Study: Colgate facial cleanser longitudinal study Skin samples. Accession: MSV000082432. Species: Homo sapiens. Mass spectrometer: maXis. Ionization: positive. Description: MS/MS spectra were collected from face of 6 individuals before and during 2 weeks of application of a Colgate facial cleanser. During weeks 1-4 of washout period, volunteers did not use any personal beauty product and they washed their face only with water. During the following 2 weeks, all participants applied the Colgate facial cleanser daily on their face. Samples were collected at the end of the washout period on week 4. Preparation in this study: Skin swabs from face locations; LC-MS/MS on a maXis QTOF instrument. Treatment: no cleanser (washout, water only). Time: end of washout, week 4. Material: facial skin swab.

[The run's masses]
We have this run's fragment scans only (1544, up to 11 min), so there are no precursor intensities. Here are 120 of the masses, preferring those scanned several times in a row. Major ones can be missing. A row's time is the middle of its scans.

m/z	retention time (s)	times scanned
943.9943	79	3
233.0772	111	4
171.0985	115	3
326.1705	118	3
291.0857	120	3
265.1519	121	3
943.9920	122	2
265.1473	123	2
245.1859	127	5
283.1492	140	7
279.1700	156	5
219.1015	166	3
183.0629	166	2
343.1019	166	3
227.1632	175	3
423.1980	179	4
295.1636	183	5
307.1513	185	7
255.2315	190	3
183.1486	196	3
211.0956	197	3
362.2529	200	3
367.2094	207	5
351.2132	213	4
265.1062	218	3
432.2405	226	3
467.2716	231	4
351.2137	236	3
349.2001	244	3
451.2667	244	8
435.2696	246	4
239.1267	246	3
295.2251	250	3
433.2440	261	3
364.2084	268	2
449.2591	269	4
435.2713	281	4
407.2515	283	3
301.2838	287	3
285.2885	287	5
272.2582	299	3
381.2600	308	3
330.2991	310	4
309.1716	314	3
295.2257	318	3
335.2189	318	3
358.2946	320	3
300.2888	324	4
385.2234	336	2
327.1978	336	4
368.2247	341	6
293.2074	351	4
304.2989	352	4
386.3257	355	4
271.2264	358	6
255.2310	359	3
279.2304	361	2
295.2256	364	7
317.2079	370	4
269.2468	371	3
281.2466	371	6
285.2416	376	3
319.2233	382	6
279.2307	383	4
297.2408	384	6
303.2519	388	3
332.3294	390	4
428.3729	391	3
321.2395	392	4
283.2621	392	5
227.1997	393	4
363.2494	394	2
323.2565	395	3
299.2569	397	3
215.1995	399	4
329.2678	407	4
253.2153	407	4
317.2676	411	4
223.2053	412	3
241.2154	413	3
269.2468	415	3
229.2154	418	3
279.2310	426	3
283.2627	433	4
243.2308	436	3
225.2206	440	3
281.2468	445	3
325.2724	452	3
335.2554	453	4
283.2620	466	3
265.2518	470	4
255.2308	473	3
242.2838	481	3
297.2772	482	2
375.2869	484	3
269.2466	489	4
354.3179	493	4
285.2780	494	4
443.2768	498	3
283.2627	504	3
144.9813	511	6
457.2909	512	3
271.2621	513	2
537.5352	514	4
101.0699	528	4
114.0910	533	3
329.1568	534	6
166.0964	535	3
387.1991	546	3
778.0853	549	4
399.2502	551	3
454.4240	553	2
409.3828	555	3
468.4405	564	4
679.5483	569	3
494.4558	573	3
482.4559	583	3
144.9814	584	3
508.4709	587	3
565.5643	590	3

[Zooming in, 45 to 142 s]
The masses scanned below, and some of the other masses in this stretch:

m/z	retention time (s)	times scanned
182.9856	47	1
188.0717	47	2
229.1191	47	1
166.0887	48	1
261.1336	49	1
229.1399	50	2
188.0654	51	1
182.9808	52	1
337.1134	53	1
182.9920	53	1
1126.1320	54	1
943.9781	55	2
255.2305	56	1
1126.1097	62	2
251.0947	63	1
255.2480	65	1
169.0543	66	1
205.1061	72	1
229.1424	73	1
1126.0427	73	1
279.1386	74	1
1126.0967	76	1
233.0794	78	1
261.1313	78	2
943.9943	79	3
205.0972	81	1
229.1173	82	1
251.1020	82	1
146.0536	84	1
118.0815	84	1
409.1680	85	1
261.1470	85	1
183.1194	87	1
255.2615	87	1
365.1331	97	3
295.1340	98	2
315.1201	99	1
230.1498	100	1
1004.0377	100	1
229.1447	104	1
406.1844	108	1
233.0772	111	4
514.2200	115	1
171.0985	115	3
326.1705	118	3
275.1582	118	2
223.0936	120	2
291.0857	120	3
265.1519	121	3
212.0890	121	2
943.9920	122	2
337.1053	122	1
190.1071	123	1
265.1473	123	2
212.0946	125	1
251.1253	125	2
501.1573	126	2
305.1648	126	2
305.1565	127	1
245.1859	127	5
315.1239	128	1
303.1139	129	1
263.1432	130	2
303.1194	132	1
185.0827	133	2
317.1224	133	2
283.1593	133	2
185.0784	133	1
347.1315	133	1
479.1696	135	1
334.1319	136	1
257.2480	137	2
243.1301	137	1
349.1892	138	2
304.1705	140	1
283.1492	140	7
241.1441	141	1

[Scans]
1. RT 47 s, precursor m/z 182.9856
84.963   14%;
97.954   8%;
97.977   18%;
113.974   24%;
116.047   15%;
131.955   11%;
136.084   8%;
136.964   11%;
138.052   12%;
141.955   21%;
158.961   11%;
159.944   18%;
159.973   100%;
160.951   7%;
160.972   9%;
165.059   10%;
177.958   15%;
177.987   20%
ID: Reads as inorganic or metal-containing ion. A better scan would help confirm this.

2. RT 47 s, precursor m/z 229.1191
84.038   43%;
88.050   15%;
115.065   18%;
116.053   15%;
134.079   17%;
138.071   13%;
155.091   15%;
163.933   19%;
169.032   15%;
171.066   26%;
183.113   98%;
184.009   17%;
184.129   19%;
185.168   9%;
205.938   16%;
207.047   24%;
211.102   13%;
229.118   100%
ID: Composition C10H17N2O4+; not identified further. A better scan would help confirm this.

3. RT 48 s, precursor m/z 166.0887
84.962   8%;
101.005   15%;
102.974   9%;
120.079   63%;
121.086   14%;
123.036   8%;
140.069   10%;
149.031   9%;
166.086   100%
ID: C9H12NO2+; most likely C9H11NO2 as [M+H]+. No structure assigned.
Structure candidates for C9H11NO2 [M+H]+, most likely first:
- 16% Phenylalanine, NC(Cc1ccccc1)C(=O)O
- 84% something else

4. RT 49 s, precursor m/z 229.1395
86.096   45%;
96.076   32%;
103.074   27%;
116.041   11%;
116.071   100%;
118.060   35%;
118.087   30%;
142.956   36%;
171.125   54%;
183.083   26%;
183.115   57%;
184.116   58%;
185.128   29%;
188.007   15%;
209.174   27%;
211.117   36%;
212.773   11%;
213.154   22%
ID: No annotation.

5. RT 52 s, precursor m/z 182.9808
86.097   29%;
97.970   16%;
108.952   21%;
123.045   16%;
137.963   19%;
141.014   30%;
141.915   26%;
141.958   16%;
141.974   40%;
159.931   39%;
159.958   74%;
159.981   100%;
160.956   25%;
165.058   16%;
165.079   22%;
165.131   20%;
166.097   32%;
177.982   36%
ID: Reads as inorganic or metal-containing ion. A better scan would help confirm this.

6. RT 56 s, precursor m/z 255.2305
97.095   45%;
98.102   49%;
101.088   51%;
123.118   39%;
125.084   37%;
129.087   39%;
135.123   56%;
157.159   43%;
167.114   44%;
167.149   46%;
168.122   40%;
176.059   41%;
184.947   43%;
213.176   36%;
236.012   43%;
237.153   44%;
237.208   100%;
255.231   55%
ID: Ion formula probably C16H31O2+. A better scan would help confirm this. Some main peaks are unassigned, so the spectrum may be mixed.

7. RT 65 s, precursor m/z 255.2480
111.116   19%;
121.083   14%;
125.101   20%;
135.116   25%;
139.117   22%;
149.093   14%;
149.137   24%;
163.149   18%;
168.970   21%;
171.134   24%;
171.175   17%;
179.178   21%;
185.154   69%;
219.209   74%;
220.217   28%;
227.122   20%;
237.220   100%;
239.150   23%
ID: Unknown.

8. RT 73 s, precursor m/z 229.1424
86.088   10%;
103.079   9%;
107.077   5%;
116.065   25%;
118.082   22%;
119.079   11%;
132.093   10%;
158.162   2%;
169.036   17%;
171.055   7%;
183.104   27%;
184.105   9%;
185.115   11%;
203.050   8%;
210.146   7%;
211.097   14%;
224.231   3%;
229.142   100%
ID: Ion formula probably C12H21O4+. This ion alone may not settle the call.

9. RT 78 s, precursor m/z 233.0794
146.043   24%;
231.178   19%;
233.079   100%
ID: Ion formula probably C11H14NaO4+. A better scan would help confirm this.

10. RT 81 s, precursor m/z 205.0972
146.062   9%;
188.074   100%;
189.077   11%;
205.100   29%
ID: Composition C11H13N2O2+; not identified further. A better scan would help confirm this.

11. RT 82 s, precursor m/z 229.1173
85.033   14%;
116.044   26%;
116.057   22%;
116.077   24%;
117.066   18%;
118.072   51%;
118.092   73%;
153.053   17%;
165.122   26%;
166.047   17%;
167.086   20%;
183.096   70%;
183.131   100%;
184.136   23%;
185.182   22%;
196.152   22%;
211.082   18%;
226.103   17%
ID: Composition C10H17N2O4+; not identified further. A better scan would help confirm this. Some main peaks are unassigned, so the spectrum may be mixed.

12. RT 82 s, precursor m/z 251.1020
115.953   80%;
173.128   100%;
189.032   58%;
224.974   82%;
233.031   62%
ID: Ion formula probably C10H16N2NaO4+. A better scan would help confirm this.

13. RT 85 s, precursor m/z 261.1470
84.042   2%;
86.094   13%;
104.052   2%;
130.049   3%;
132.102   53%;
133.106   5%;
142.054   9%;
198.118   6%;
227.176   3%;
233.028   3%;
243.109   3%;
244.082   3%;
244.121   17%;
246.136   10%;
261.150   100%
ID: Precursor loses NH3 to 244.121. By mass alone: 132.102 C6H14NO2+.

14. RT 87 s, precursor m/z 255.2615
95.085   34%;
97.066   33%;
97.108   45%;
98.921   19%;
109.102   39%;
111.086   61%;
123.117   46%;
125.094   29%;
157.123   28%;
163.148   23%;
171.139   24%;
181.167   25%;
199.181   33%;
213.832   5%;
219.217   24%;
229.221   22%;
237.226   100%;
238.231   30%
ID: Unknown.

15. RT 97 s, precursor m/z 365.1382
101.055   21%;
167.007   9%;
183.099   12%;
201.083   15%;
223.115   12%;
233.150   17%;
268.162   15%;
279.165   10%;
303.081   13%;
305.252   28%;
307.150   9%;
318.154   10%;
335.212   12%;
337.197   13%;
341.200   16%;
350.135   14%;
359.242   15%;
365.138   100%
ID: Ion formula probably C20H22NaO5+. This ion alone may not settle the call. Some main peaks are unassigned, so the spectrum may be mixed.

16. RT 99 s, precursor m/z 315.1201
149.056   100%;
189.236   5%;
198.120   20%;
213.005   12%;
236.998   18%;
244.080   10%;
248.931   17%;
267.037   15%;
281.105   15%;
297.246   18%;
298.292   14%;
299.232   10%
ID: Ion formula probably C18H19O5+. A better scan would help confirm this. Some main peaks are unassigned, so the spectrum may be mixed.

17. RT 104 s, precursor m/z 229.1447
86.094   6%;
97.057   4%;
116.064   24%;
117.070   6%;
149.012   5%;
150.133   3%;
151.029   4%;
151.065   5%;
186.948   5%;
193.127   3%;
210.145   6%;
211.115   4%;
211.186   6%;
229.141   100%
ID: Ion formula probably C12H21O4+. This ion alone may not settle the call.

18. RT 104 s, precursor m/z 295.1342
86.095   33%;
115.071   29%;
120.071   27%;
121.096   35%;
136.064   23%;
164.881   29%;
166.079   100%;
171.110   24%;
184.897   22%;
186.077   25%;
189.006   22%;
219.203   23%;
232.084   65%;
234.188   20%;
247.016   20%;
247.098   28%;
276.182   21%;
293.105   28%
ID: Precursor loses C6H12O6 to 115.071. By mass alone: 121.096 C4H13N2O2+, 86.095 C5H12N+. Possible markers: 86.095 (leucine or isoleucine immonium).

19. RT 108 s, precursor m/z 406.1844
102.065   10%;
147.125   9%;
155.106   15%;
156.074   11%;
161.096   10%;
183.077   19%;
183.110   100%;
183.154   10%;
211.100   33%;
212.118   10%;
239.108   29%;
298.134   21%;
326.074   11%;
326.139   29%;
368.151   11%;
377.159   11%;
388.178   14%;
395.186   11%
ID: Ion formula probably C21H28NO7+. A better scan would help confirm this. Some main peaks are unassigned, so the spectrum may be mixed.

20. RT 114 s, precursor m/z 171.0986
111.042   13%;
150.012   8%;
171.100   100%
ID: Ion formula probably C7H16NaO3+. A better scan would help confirm this.

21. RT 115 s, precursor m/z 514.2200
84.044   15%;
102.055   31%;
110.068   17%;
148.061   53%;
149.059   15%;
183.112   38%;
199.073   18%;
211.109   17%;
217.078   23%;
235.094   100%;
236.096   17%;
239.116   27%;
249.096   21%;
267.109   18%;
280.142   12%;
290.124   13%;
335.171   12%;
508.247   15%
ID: By mass alone: 102.055 C4H8NO2+, 84.044 C4H6NO+. Possible markers: 84.044 (glutamate or glutamine fragment).

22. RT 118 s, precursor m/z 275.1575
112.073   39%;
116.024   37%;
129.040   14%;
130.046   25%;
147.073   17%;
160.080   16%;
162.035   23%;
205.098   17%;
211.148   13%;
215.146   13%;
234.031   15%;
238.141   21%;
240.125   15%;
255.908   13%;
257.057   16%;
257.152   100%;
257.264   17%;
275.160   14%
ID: Ion formula probably C12H23N2O5+. A better scan would help confirm this. Some main peaks are unassigned, so the spectrum may be mixed.

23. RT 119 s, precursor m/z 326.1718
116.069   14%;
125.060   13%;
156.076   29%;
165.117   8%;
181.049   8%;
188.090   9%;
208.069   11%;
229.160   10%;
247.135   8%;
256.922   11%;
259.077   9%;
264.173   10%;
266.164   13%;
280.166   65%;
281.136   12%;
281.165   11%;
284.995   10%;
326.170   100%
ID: C15H24N3O5+; most likely C15H23N3O5 as [M+H]+. No structure assigned. Class: Carboxylic acids and derivatives. A better scan would help confirm this.
Structure candidates for C15H23N3O5 [M+H]+, most likely first:
- 14% O=C(O)CCCCCCCC(=O)NC(Cc1cnc[nH]1)C(=O)O (in silico)
- 86% something else

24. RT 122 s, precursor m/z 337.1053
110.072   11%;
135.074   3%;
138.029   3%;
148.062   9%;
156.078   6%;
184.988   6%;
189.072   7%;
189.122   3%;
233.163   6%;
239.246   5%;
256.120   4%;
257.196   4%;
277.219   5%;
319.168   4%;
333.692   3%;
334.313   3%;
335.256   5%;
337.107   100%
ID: Ion formula probably C18H18NaO5+. This ion alone may not settle the call.

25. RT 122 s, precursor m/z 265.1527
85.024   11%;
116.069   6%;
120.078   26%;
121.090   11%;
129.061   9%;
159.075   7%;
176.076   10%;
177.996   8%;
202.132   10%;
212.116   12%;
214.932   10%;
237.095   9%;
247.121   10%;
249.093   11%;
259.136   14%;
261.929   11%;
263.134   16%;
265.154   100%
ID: Composition C14H21N2O3+; not identified further. A better scan would help confirm this.

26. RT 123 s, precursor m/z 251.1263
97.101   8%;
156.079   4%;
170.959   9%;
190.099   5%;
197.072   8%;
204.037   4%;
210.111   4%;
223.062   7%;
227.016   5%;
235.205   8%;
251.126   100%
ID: Ion formula probably C12H20NaO4+. A better scan would help confirm this.

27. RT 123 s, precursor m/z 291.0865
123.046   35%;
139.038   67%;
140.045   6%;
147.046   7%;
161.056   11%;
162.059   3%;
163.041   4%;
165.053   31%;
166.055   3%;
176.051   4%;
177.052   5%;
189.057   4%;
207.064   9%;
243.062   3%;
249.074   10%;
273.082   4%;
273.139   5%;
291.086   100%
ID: C15H15O6+; most likely C15H14O6 as [M+H]+. No structure assigned. A better scan would help confirm this.
Structure candidates for C15H14O6 [M+H]+, most likely first:
- 22% epicatechin, Oc1cc(O)c2c(c1)OC(c1ccc(O)c(O)c1)C(O)C2
- 3% O=C1C=CC(C2Oc3cc(O)cc(O)c3CC2O)CC1=O
- 75% something else

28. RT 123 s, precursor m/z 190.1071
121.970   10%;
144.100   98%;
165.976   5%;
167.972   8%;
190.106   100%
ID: Ion formula probably C8H16NO4+.

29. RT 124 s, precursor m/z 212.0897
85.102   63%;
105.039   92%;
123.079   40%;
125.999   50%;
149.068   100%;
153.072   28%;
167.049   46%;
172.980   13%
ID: Ion formula probably C8H15NNaO4+. A better scan would help confirm this.

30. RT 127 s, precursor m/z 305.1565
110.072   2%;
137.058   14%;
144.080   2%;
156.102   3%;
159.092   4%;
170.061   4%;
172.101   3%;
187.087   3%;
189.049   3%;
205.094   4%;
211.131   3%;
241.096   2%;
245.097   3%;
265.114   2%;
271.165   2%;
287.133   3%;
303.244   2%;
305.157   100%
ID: Composition C12H26NaO7+; not identified further. This ion alone may not settle the call.

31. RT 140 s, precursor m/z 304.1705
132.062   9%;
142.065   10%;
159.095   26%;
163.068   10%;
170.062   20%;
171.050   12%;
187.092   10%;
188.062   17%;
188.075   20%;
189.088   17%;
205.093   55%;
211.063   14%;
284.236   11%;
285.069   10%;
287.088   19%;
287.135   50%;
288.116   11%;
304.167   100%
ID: By mass alone: 142.065 C10H8N+.

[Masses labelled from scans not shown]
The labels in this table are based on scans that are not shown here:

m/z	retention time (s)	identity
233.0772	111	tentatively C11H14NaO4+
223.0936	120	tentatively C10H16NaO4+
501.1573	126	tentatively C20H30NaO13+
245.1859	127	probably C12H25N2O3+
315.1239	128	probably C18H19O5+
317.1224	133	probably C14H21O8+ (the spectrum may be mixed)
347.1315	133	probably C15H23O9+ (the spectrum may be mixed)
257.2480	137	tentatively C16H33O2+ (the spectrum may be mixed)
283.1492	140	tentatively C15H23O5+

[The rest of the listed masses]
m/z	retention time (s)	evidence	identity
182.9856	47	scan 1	probably an inorganic or metal-containing ion
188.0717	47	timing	probably [M+Na]+ of the molecule that gives 166.0887 (C9H11NO2)
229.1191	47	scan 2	probably C10H17N2O4+
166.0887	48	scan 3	probably C9H11NO2 [M+H]+
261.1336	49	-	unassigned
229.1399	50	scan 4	unassigned
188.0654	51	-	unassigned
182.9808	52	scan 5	probably an inorganic or metal-containing ion
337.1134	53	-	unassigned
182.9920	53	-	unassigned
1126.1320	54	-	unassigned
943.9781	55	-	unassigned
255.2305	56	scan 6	tentatively C16H31O2+ (the spectrum may be mixed)
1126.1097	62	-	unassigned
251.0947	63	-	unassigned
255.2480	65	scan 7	unassigned
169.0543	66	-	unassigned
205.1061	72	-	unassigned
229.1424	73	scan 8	tentatively C12H21O4+
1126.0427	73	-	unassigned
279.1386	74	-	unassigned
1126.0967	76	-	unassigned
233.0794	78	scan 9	tentatively C11H14NaO4+
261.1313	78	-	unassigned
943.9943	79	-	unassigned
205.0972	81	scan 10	probably C11H13N2O2+
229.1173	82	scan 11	probably C10H17N2O4+ (the spectrum may be mixed)
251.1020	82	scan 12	tentatively C10H16N2NaO4+
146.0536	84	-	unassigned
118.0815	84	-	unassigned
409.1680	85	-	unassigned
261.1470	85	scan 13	unassigned
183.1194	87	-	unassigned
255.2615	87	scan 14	unassigned
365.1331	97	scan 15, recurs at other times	tentatively C20H22NaO5+ (the spectrum may be mixed) (perhaps background, or a peak's tail)
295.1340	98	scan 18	unassigned
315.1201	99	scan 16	tentatively C18H19O5+ (the spectrum may be mixed)
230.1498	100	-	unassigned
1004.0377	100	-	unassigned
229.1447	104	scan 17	tentatively C12H21O4+
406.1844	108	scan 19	tentatively C21H28NO7+ (the spectrum may be mixed)
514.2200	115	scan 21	unassigned
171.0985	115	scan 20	tentatively C7H16NaO3+
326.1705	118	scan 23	probably C15H23N3O5 [M+H]+
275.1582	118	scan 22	tentatively C12H23N2O5+ (the spectrum may be mixed)
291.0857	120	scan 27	probably C15H14O6 [M+H]+
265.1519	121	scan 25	probably C14H21N2O3+
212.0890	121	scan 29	tentatively C8H15NNaO4+
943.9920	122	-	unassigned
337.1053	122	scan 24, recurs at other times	tentatively C18H18NaO5+ (perhaps background, or a peak's tail)
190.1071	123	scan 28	tentatively C8H16NO4+
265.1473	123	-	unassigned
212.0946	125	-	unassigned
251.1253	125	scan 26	tentatively C12H20NaO4+
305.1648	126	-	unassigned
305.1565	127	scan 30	probably C12H26NaO7+
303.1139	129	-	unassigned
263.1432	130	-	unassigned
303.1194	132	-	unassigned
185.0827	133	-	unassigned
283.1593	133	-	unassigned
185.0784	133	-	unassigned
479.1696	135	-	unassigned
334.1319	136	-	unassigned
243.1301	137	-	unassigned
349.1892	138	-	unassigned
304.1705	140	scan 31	unassigned
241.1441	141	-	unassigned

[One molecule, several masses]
- At 48 s, 2 masses probably come from one molecule, C9H11NO2: 166.0887 [M+H]+ and 188.0717 [M+Na]+.